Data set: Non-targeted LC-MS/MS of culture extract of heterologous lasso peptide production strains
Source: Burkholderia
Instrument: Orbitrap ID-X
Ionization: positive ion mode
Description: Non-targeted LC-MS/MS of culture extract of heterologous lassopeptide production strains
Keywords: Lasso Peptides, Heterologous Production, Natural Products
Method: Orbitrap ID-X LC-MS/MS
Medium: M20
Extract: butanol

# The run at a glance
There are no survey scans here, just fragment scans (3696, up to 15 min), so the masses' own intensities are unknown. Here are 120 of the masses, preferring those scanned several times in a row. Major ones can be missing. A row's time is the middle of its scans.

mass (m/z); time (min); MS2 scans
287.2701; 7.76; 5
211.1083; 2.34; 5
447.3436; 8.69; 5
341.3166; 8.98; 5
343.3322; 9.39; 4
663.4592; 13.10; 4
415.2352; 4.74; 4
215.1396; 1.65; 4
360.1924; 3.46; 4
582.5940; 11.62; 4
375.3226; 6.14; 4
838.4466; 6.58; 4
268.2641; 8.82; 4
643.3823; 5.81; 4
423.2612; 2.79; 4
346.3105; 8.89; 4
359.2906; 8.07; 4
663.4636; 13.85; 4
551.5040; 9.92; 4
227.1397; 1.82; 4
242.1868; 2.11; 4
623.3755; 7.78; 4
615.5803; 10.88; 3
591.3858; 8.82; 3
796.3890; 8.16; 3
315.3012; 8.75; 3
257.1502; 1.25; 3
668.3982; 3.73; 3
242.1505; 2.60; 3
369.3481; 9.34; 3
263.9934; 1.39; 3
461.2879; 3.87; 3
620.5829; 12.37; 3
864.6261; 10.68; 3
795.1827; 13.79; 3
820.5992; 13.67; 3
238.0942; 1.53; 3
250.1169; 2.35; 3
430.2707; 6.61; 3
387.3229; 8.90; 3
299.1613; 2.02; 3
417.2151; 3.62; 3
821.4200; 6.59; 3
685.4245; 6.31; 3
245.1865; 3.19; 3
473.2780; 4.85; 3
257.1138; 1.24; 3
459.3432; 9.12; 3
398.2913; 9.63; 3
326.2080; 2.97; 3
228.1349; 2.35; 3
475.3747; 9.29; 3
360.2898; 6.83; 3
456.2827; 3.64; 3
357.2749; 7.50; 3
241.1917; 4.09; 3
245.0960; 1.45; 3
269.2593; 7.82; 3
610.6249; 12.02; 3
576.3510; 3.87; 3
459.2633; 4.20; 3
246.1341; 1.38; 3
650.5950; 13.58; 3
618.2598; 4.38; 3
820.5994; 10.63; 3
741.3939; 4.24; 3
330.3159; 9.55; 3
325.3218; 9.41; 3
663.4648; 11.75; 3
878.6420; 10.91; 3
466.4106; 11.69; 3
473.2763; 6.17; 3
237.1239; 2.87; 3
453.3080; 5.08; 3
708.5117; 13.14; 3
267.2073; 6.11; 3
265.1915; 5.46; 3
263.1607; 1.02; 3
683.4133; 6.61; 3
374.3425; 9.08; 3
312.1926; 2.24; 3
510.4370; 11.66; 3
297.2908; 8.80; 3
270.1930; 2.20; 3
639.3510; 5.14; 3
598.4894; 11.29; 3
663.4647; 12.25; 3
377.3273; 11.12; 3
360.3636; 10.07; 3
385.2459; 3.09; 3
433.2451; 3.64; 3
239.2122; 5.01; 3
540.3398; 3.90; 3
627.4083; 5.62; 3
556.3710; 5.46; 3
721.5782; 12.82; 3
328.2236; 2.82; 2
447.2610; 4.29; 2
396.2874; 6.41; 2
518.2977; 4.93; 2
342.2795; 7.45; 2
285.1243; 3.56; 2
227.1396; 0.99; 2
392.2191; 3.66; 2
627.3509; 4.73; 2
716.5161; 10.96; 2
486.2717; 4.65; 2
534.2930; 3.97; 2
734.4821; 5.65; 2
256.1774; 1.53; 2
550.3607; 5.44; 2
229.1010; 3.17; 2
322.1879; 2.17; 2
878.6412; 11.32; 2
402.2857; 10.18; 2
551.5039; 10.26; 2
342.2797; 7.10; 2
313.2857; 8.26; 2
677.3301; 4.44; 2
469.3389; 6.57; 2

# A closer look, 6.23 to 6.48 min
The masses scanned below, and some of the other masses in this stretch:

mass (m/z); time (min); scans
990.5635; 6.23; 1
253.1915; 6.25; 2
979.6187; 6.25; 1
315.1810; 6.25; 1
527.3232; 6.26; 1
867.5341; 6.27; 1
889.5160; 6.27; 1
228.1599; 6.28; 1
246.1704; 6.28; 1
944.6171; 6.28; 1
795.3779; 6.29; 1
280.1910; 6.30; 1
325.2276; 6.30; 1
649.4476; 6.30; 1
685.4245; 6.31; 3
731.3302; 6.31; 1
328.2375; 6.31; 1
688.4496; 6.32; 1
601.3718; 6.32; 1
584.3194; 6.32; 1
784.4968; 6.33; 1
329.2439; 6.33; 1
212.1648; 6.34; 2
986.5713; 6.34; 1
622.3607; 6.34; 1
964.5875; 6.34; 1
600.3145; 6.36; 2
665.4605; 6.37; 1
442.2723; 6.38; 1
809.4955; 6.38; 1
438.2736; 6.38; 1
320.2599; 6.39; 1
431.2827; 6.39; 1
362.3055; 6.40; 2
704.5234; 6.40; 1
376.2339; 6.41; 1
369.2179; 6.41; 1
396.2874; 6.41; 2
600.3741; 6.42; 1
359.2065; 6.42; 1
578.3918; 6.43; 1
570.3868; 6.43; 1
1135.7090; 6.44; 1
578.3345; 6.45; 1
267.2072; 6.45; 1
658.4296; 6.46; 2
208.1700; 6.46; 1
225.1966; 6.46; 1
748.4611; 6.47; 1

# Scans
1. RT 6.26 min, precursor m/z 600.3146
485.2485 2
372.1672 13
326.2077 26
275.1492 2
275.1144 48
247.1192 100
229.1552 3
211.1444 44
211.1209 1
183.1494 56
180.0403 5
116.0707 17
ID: Tentative composition C29H42N7O7+.
Peak formulas, by exact mass: 116.0707 C5H10NO2+ | 180.0403 C7H6N3O3+ | 183.1494 C10H19N2O+ | 211.1444 C11H19N2O2+ | 247.1192 C12H15N4O2+ | 275.1144 C13H15N4O3+ | 372.1672 C18H22N5O4+

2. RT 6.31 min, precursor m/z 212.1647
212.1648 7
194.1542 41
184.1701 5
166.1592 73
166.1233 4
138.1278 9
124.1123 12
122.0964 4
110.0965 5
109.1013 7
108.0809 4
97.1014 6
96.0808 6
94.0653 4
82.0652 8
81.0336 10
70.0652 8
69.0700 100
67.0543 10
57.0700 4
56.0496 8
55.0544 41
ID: Composition C12H22NO2+; not identified further.
Peak formulas, by exact mass: 55.0544 C4H7+ | 56.0496 C3H6N+ | 57.0700 C4H9+ | 67.0543 C5H7+ | 69.0700 C5H9+ | 70.0652 C4H8N+ | 81.0336 C5H5O+ | 82.0652 C5H8N+ | 94.0653 C6H8N+ | 96.0808 C6H10N+ | 97.1014 C7H13+ | 108.0809 C7H10N+ | 109.1013 C8H13+ | 110.0965 C7H12N+ | 122.0964 C8H12N+ | 124.1123 C8H14N+ | 138.1278 C9H16N+ | 166.1233 C10H16NO+ | 166.1592 C11H20N+ | 184.1701 C11H22NO+ | 194.1542 C12H20NO+ | 212.1648 C12H22NO2+ precursor

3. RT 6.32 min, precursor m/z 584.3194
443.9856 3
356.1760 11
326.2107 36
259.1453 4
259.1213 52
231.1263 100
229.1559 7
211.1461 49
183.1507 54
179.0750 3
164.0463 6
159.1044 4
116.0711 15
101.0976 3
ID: Tentative composition C29H42N7O6+.
Peak formulas, by exact mass: 116.0711 C5H10NO2+ | 164.0463 C7H6N3O2+ | 231.1263 C14H17NO2+• | 259.1213 C15H17NO3+• | 259.1453 C15H19N2O2+ | 326.2107 C21H28NO2+

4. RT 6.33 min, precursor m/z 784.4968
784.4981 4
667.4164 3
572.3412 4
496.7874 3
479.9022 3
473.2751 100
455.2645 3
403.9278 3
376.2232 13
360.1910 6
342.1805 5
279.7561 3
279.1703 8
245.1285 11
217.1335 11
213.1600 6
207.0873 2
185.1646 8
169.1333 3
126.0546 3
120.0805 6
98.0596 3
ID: Likely formula C41H65N7O8 ([M+H]+, ion C41H66N7O8+).
Peak formulas, by exact mass: 120.0805 C8H10N+ | 185.1646 C10H21N2O+ | 213.1600 C11H21N2O2+ | 217.1335 C13H17N2O+ | 245.1285 C14H17N2O2+ | 279.1703 C15H23N2O3+ | 342.1805 C19H24N3O3+ | 360.1910 C19H26N3O4+ | 473.2751 C25H37N4O5+ | 784.4981 C41H66N7O8+ precursor

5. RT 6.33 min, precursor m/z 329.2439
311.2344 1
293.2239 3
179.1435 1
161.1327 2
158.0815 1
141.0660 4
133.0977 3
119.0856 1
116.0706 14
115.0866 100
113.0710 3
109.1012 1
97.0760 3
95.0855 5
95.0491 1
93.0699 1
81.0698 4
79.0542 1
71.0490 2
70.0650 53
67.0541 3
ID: Likely formula C17H32N2O4 ([M+H]+, ion C17H33N2O4+). Class: Carboxylic acids and derivatives.
Peak formulas, by exact mass: 70.0650 C4H8N+ | 95.0855 C7H11+ | 115.0866 C5H11N2O+ | 116.0706 C5H10NO2+

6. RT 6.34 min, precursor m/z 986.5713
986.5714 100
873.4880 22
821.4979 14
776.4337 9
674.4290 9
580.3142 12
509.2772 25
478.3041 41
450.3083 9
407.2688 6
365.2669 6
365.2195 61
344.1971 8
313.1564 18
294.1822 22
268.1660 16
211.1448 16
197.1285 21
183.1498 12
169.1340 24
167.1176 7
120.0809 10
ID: By mass alone: 169.1340 C9H17N2O+, 120.0809 C8H10N+. Often a marker: 120.0809 (phenylalanine immonium); isomers are possible. No formula scored well. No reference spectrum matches.

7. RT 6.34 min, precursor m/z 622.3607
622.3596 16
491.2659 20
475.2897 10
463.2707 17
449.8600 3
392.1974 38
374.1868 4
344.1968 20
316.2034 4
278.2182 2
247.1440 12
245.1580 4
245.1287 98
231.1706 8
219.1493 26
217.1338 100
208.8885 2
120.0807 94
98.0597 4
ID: Likely formula C34H47N5O6 ([M+H]+, ion C34H48N5O6+).
Peak formulas, by exact mass: 120.0807 C8H10N+ | 217.1338 C13H17N2O+ | 219.1493 C13H19N2O+ | 231.1706 C11H23N2O3+ | 245.1287 C14H17N2O2+ | 247.1440 C14H19N2O2+ | 344.1968 C19H26N3O3+ | 374.1868 C23H24N3O2+ | 392.1974 C23H26N3O3+ | 463.2707 C27H35N4O3+ | 475.2897 C25H39N4O5+ | 491.2659 C28H35N4O4+ | 622.3596 C34H48N5O6+ precursor

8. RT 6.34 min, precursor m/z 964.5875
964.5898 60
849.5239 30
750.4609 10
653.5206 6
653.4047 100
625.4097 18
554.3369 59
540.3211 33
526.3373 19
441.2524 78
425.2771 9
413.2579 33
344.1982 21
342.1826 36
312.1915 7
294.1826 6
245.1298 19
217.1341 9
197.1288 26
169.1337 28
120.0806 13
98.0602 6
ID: By mass alone: 169.1337 C9H17N2O+, 120.0806 C8H10N+, 98.0602 C5H8NO+. No formula scored well. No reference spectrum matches.

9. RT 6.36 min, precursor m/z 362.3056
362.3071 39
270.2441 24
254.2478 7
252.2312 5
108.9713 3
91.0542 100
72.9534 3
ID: [M]+ of C23H40NO2; probably C[N+](C)(CCCCCCCCCCCCCC(=O)O)Cc1ccccc1 or a near isomer.
Peak formulas, by exact mass: 91.0542 C7H7+ | 252.2312 C16H30NO+ | 254.2478 C16H32NO+ | 270.2441 C16H32NO2+ | 362.3071 C23H40NO2+ precursor

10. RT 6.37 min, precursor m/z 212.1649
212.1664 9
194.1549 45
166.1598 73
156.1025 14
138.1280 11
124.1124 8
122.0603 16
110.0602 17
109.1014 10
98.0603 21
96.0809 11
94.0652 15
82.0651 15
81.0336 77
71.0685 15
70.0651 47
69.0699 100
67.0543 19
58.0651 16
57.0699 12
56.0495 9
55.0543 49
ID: Composition C12H22NO2+; not identified further.
Peak formulas, by exact mass: 55.0543 C4H7+ | 56.0495 C3H6N+ | 57.0699 C4H9+ | 58.0651 C3H8N+ | 67.0543 C5H7+ | 69.0699 C5H9+ | 70.0651 C4H8N+ | 81.0336 C5H5O+ | 82.0651 C5H8N+ | 94.0652 C6H8N+ | 96.0809 C6H10N+ | 98.0603 C5H8NO+ | 109.1014 C8H13+ | 110.0602 C6H8NO+ | 124.1124 C8H14N+ | 138.1280 C9H16N+ | 156.1025 C8H14NO2+ | 166.1598 C11H20N+ | 194.1549 C12H20NO+ | 212.1664 C12H22NO2+ precursor

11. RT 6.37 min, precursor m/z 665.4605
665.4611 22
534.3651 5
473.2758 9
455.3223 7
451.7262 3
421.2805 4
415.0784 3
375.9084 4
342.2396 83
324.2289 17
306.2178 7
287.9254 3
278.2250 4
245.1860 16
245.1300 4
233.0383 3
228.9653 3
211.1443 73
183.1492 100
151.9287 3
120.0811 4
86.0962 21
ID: Likely formula C34H60N6O7 ([M+H]+, ion C34H61N6O7+).
Peak formulas, by exact mass: 86.0962 C5H12N+ | 120.0811 C8H10N+ | 183.1492 C10H19N2O+ | 211.1443 C11H19N2O2+ | 245.1860 C12H25N2O3+ | 306.2178 C17H28N3O2+ | 324.2289 C17H30N3O3+ | 342.2396 C17H32N3O4+ | 421.2805 C22H37N4O4+ | 455.3223 C23H43N4O5+ | 534.3651 C28H48N5O5+ | 665.4611 C34H61N6O7+ precursor

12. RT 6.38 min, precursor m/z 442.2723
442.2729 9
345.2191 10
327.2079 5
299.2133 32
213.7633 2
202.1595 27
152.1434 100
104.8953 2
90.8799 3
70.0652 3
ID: Likely formula C25H35N3O4 ([M+H]+, ion C25H36N3O4+). Class: Carboxylic acids and derivatives.
Peak formulas, by exact mass: 152.1434 C10H18N+ | 202.1595 C14H20N+ | 327.2079 C20H27N2O2+ | 345.2191 C23H27N3+• | 442.2729 C25H36N3O4+ precursor

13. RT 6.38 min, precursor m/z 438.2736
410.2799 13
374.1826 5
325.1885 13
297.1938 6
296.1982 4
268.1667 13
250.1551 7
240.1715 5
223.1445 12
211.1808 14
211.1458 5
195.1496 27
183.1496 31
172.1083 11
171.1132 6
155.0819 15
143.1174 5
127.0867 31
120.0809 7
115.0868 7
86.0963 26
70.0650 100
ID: Tentative composition C21H36N5O5+.
Peak formulas, by exact mass: 70.0650 C4H8N+ | 86.0963 C5H12N+ | 115.0868 C5H11N2O+ | 120.0809 C8H10N+ | 127.0867 C6H11N2O+ | 143.1174 C7H15N2O+ | 155.0819 C7H11N2O2+ | 171.1132 C8H15N2O2+ | 172.1083 C7H14N3O2+ | 183.1496 C10H19N2O+ | 195.1496 C11H19N2O+ | 211.1808 C12H23N2O+ | 223.1445 C12H19N2O2+ | 240.1715 C12H22N3O2+ | 250.1551 C13H20N3O2+

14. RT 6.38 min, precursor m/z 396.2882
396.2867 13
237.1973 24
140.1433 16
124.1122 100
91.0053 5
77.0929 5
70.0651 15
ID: Likely formula C21H37N3O4 ([M+H]+, ion C21H38N3O4+).
Peak formulas, by exact mass: 70.0651 C4H8N+ | 124.1122 C8H14N+ | 140.1433 C9H18N+ | 237.1973 C14H25N2O+ | 396.2867 C21H38N3O4+ precursor

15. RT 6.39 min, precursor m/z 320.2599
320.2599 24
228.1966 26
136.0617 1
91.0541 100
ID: Likely formula C20H34NO2 ([M]+, ion C20H34NO2+).
Chance of each structure for C20H34NO2 [M]+: C[N+](C)(CCCCCCCCCCC(=O)O)Cc1ccccc1 (in silico) (0.20) | none of these (0.80)
Peak formulas, by exact mass: 91.0541 C7H7+ | 228.1966 C13H26NO2+ | 320.2599 C20H34NO2+ precursor

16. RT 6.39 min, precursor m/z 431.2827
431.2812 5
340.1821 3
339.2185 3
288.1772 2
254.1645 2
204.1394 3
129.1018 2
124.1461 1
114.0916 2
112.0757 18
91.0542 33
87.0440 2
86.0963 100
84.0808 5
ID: By mass alone: 112.0757 C6H10NO+, 91.0542 C7H7+, 86.0963 C5H12N+. Often a marker: 91.0542 (benzyl or tropylium), 86.0963 (leucine or isoleucine immonium); isomers are possible. No formula scored well. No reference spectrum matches.

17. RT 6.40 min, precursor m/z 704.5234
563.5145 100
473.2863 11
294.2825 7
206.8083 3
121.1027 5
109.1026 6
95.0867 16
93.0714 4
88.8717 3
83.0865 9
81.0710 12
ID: Composition C38H75NO8P+; not identified further. Class: Glycerophospholipids.
Peak formulas, by exact mass: 83.0865 C6H11+ | 563.5145 C33H72O4P+

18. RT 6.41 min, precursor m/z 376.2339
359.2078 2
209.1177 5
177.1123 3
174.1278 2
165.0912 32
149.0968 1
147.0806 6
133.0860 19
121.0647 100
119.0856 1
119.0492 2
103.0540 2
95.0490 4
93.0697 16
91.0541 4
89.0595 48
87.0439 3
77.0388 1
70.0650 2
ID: Likely OCCOCCOCCOCCOCCOCCOc1ccccc1 (C18H30O7, [M+NH4]+). Class: Phenol ethers.
Chance of each structure for C18H30O7 [M+NH4]+: OCCOCCOCCOCCOCCOCCOc1ccccc1 (0.78) | none of these (0.22)
Peak formulas, by exact mass: 89.0595 C4H9O2+ (*CCOCCO) | 91.0541 C7H7+ | 93.0697 C7H9+ | 95.0490 C6H7O+ (*Oc1ccccc1) | 121.0647 C8H9O+ (*CCOc1ccccc1) | 133.0860 C6H13O3+ (*CCOCCOCCO) | 147.0806 C10H11O+ | 165.0912 C10H13O2+ (*CCOCCOc1ccccc1)

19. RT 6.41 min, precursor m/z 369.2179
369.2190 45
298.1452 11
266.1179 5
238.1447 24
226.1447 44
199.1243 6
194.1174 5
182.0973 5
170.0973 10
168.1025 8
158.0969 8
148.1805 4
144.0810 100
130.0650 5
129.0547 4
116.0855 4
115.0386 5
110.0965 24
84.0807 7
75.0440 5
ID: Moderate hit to Hirsutine, CCC1CN2CCc3c([nH]c4ccccc34)C2CC1C(=COC)C(=O)OC; C22H28N2O3 as [M+H]+. The formula is firmer than the structure. Compound class: Corynanthean-type alkaloids.
Peak formulas, by exact mass: 75.0440 C3H7O2+ | 84.0807 C5H10N+ | 110.0965 C7H12N+ | 115.0386 C5H7O3+ | 129.0547 C6H9O3+ | 130.0650 C9H8N+ | 144.0810 C10H10N+ | 158.0969 C11H12N+ | 168.1025 C9H14NO2+ | 170.0973 C12H12N+ | 182.0973 C13H12N+ | 194.1174 C11H16NO2+ | 226.1447 C12H20NO3+ | 238.1447 C13H20NO3+ | 266.1179 C17H16NO2+ | 298.1452 C18H20NO3+ | 369.2190 C22H29N2O3+ precursor

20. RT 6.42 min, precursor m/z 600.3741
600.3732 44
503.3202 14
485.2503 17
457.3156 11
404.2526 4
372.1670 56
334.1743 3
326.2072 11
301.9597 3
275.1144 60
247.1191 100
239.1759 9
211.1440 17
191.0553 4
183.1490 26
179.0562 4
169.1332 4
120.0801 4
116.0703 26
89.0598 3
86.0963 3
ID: Likely formula C30H51N5O6 ([M+Na]+, ion C30H51N5NaO6+). Class: Polypeptides. This ion alone may not settle the call.
Peak formulas, by exact mass: 116.0703 C5H10NO2+ | 169.1332 C9H17N2O+ | 179.0562 C7H7N4O2+ | 183.1490 C10H19N2O+ | 191.0553 C7H11O6+ | 211.1440 C11H19N2O2+ | 239.1759 C13H23N2O2+ | 247.1191 C12H15N4O2+ | 326.2072 C16H28N3O4+ | 372.1670 C18H25N2NaO5+• | 485.2503 C24H36N3NaO6+• | 503.3202 C25H44N4NaO5+ | 600.3732 C30H51N5NaO6+ precursor

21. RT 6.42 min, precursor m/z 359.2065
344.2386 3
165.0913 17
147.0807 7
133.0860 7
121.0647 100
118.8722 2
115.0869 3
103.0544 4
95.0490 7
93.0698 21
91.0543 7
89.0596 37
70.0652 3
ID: Appears at about the same time as scan 18, and together they fit one molecule, C18H30O7, as [M+NH4]+ there and [M+H]+ here. [M+H]+ of C18H30O7; best candidate, uncertain: OCCOCCOCCOCCOCCOCCOc1ccccc1. Class: Phenol ethers.
Chance of each structure for C18H30O7 [M+H]+: OCCOCCOCCOCCOCCOCCOc1ccccc1 (0.68) | none of these (0.32)
Peak formulas, by exact mass: 89.0596 C4H9O2+ | 91.0543 C7H7+ | 93.0698 C7H9+ | 95.0490 C6H7O+ | 103.0544 C8H7+ | 121.0647 C8H9O+ | 133.0860 C6H13O3+ | 147.0807 C10H11O+ | 165.0913 C10H13O2+

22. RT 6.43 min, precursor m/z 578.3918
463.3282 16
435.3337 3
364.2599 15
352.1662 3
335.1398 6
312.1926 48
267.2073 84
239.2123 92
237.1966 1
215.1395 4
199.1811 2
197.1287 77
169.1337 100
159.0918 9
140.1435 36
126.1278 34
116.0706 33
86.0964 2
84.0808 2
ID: Appears at about the same time as scan 20, and together they fit one molecule, C30H51N5O6, as [M+Na]+ there and [M+H]+ here. So this ion is probably C30H52N5O6+.
Peak formulas, by exact mass: 116.0706 C5H10NO2+ | 126.1278 C8H16N+ | 140.1435 C9H18N+ | 159.0918 C10H11N2+ | 169.1337 C9H17N2O+ | 197.1287 C10H17N2O2+ | 215.1395 C10H19N2O3+ | 239.2123 C14H27N2O+ | 267.2073 C15H27N2O2+ | 312.1926 C15H26N3O4+ | 364.2599 C20H34N3O3+ | 463.3282 C25H43N4O4+

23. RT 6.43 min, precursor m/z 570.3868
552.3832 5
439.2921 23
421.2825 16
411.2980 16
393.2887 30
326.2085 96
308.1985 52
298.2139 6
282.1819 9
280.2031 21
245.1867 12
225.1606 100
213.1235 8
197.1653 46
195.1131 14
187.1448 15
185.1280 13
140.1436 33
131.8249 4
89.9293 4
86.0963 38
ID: By mass alone: 140.1436 C9H18N+, 86.0963 C5H12N+. Often a marker: 86.0963 (leucine or isoleucine immonium); isomers are possible. No formula scored well. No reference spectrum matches.

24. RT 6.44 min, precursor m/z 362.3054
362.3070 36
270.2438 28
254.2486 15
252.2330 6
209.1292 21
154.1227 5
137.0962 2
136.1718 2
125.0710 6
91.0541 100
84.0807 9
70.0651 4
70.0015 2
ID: [M]+ of C23H40NO2; probably C[N+](C)(CCCCCCCCCCCCCC(=O)O)Cc1ccccc1 or a near isomer.
Peak formulas, by exact mass: 84.0807 C5H10N+ | 91.0541 C7H7+ | 154.1227 C9H16NO+ | 252.2330 C16H30NO+ | 254.2486 C16H32NO+ | 270.2438 C16H32NO2+ | 362.3070 C23H40NO2+ precursor

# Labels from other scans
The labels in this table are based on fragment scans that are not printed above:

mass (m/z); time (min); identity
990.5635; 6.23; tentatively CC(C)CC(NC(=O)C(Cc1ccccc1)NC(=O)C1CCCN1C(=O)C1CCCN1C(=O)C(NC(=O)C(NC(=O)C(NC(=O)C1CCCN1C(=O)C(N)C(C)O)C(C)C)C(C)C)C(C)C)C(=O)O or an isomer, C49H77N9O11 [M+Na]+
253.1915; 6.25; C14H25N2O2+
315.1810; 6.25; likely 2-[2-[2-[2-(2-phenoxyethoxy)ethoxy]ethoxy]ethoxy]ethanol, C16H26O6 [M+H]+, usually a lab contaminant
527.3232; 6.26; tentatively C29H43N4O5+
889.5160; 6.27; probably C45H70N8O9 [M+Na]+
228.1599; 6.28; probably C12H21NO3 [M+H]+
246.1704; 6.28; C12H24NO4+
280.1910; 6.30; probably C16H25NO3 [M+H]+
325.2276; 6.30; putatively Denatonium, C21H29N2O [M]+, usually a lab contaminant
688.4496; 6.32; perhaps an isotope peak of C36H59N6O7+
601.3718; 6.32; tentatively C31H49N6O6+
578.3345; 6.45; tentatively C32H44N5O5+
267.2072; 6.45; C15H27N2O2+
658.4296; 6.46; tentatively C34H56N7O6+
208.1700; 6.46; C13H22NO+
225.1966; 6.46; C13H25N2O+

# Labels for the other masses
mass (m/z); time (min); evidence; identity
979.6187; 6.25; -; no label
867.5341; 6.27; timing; probably [M+H]+ of the molecule that gives 889.5160 (C45H70N8O9)
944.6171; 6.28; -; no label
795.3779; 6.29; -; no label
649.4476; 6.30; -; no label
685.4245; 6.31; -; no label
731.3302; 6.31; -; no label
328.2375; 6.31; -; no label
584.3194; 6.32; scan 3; tentatively C29H42N7O6+
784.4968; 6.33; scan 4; probably C41H65N7O8 [M+H]+
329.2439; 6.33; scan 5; probably C17H32N2O4 [M+H]+
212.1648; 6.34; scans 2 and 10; C12H22NO2+
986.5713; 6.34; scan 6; no label
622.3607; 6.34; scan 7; probably C34H47N5O6 [M+H]+
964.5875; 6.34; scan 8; no label
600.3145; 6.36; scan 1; tentatively C29H42N7O7+
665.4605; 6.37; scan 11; probably C34H60N6O7 [M+H]+
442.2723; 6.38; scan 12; probably C25H35N3O4 [M+H]+
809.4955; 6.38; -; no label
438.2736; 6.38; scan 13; tentatively C21H36N5O5+
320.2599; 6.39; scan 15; probably C20H34NO2 [M]+
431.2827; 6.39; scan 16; no label
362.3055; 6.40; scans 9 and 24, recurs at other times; likely C[N+](C)(CCCCCCCCCCCCCC(=O)O)Cc1ccccc1 or an isomer, C23H40NO2 [M]+ (perhaps background, or a peak's tail)
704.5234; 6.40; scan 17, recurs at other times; C38H75NO8P+ (perhaps background, or a peak's tail)
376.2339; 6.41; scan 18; likely OCCOCCOCCOCCOCCOCCOc1ccccc1, C18H30O7 [M+NH4]+, usually a lab contaminant
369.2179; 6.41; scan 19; tentatively Hirsutine or an isomer, C22H28N2O3 [M+H]+
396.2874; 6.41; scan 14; probably C21H37N3O4 [M+H]+
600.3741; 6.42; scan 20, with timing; probably [M+Na]+ of the molecule that gives 578.3918 (C30H51N5O6)
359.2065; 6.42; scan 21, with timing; probably [M+H]+ of the molecule that gives 376.2339 (likely OCCOCCOCCOCCOCCOCCOc1ccccc1), usually a lab contaminant
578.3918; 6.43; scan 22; probably C30H51N5O6 [M+H]+
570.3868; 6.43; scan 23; no label
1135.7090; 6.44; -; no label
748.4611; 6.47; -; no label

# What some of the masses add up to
- At 6.27 min, 2 masses probably come from one molecule, C45H70N8O9: 889.5160 [M+Na]+ and 867.5341 [M+H]+.
- At 6.41 min, 2 masses probably come from one molecule, likely OCCOCCOCCOCCOCCOCCOc1ccccc1 (C18H30O7), usually a lab contaminant: 376.2339 [M+NH4]+ and 359.2065 [M+H]+.
- At 6.43 min, 2 masses probably come from one molecule, C30H51N5O6: 578.3918 [M+H]+ and 600.3741 [M+Na]+.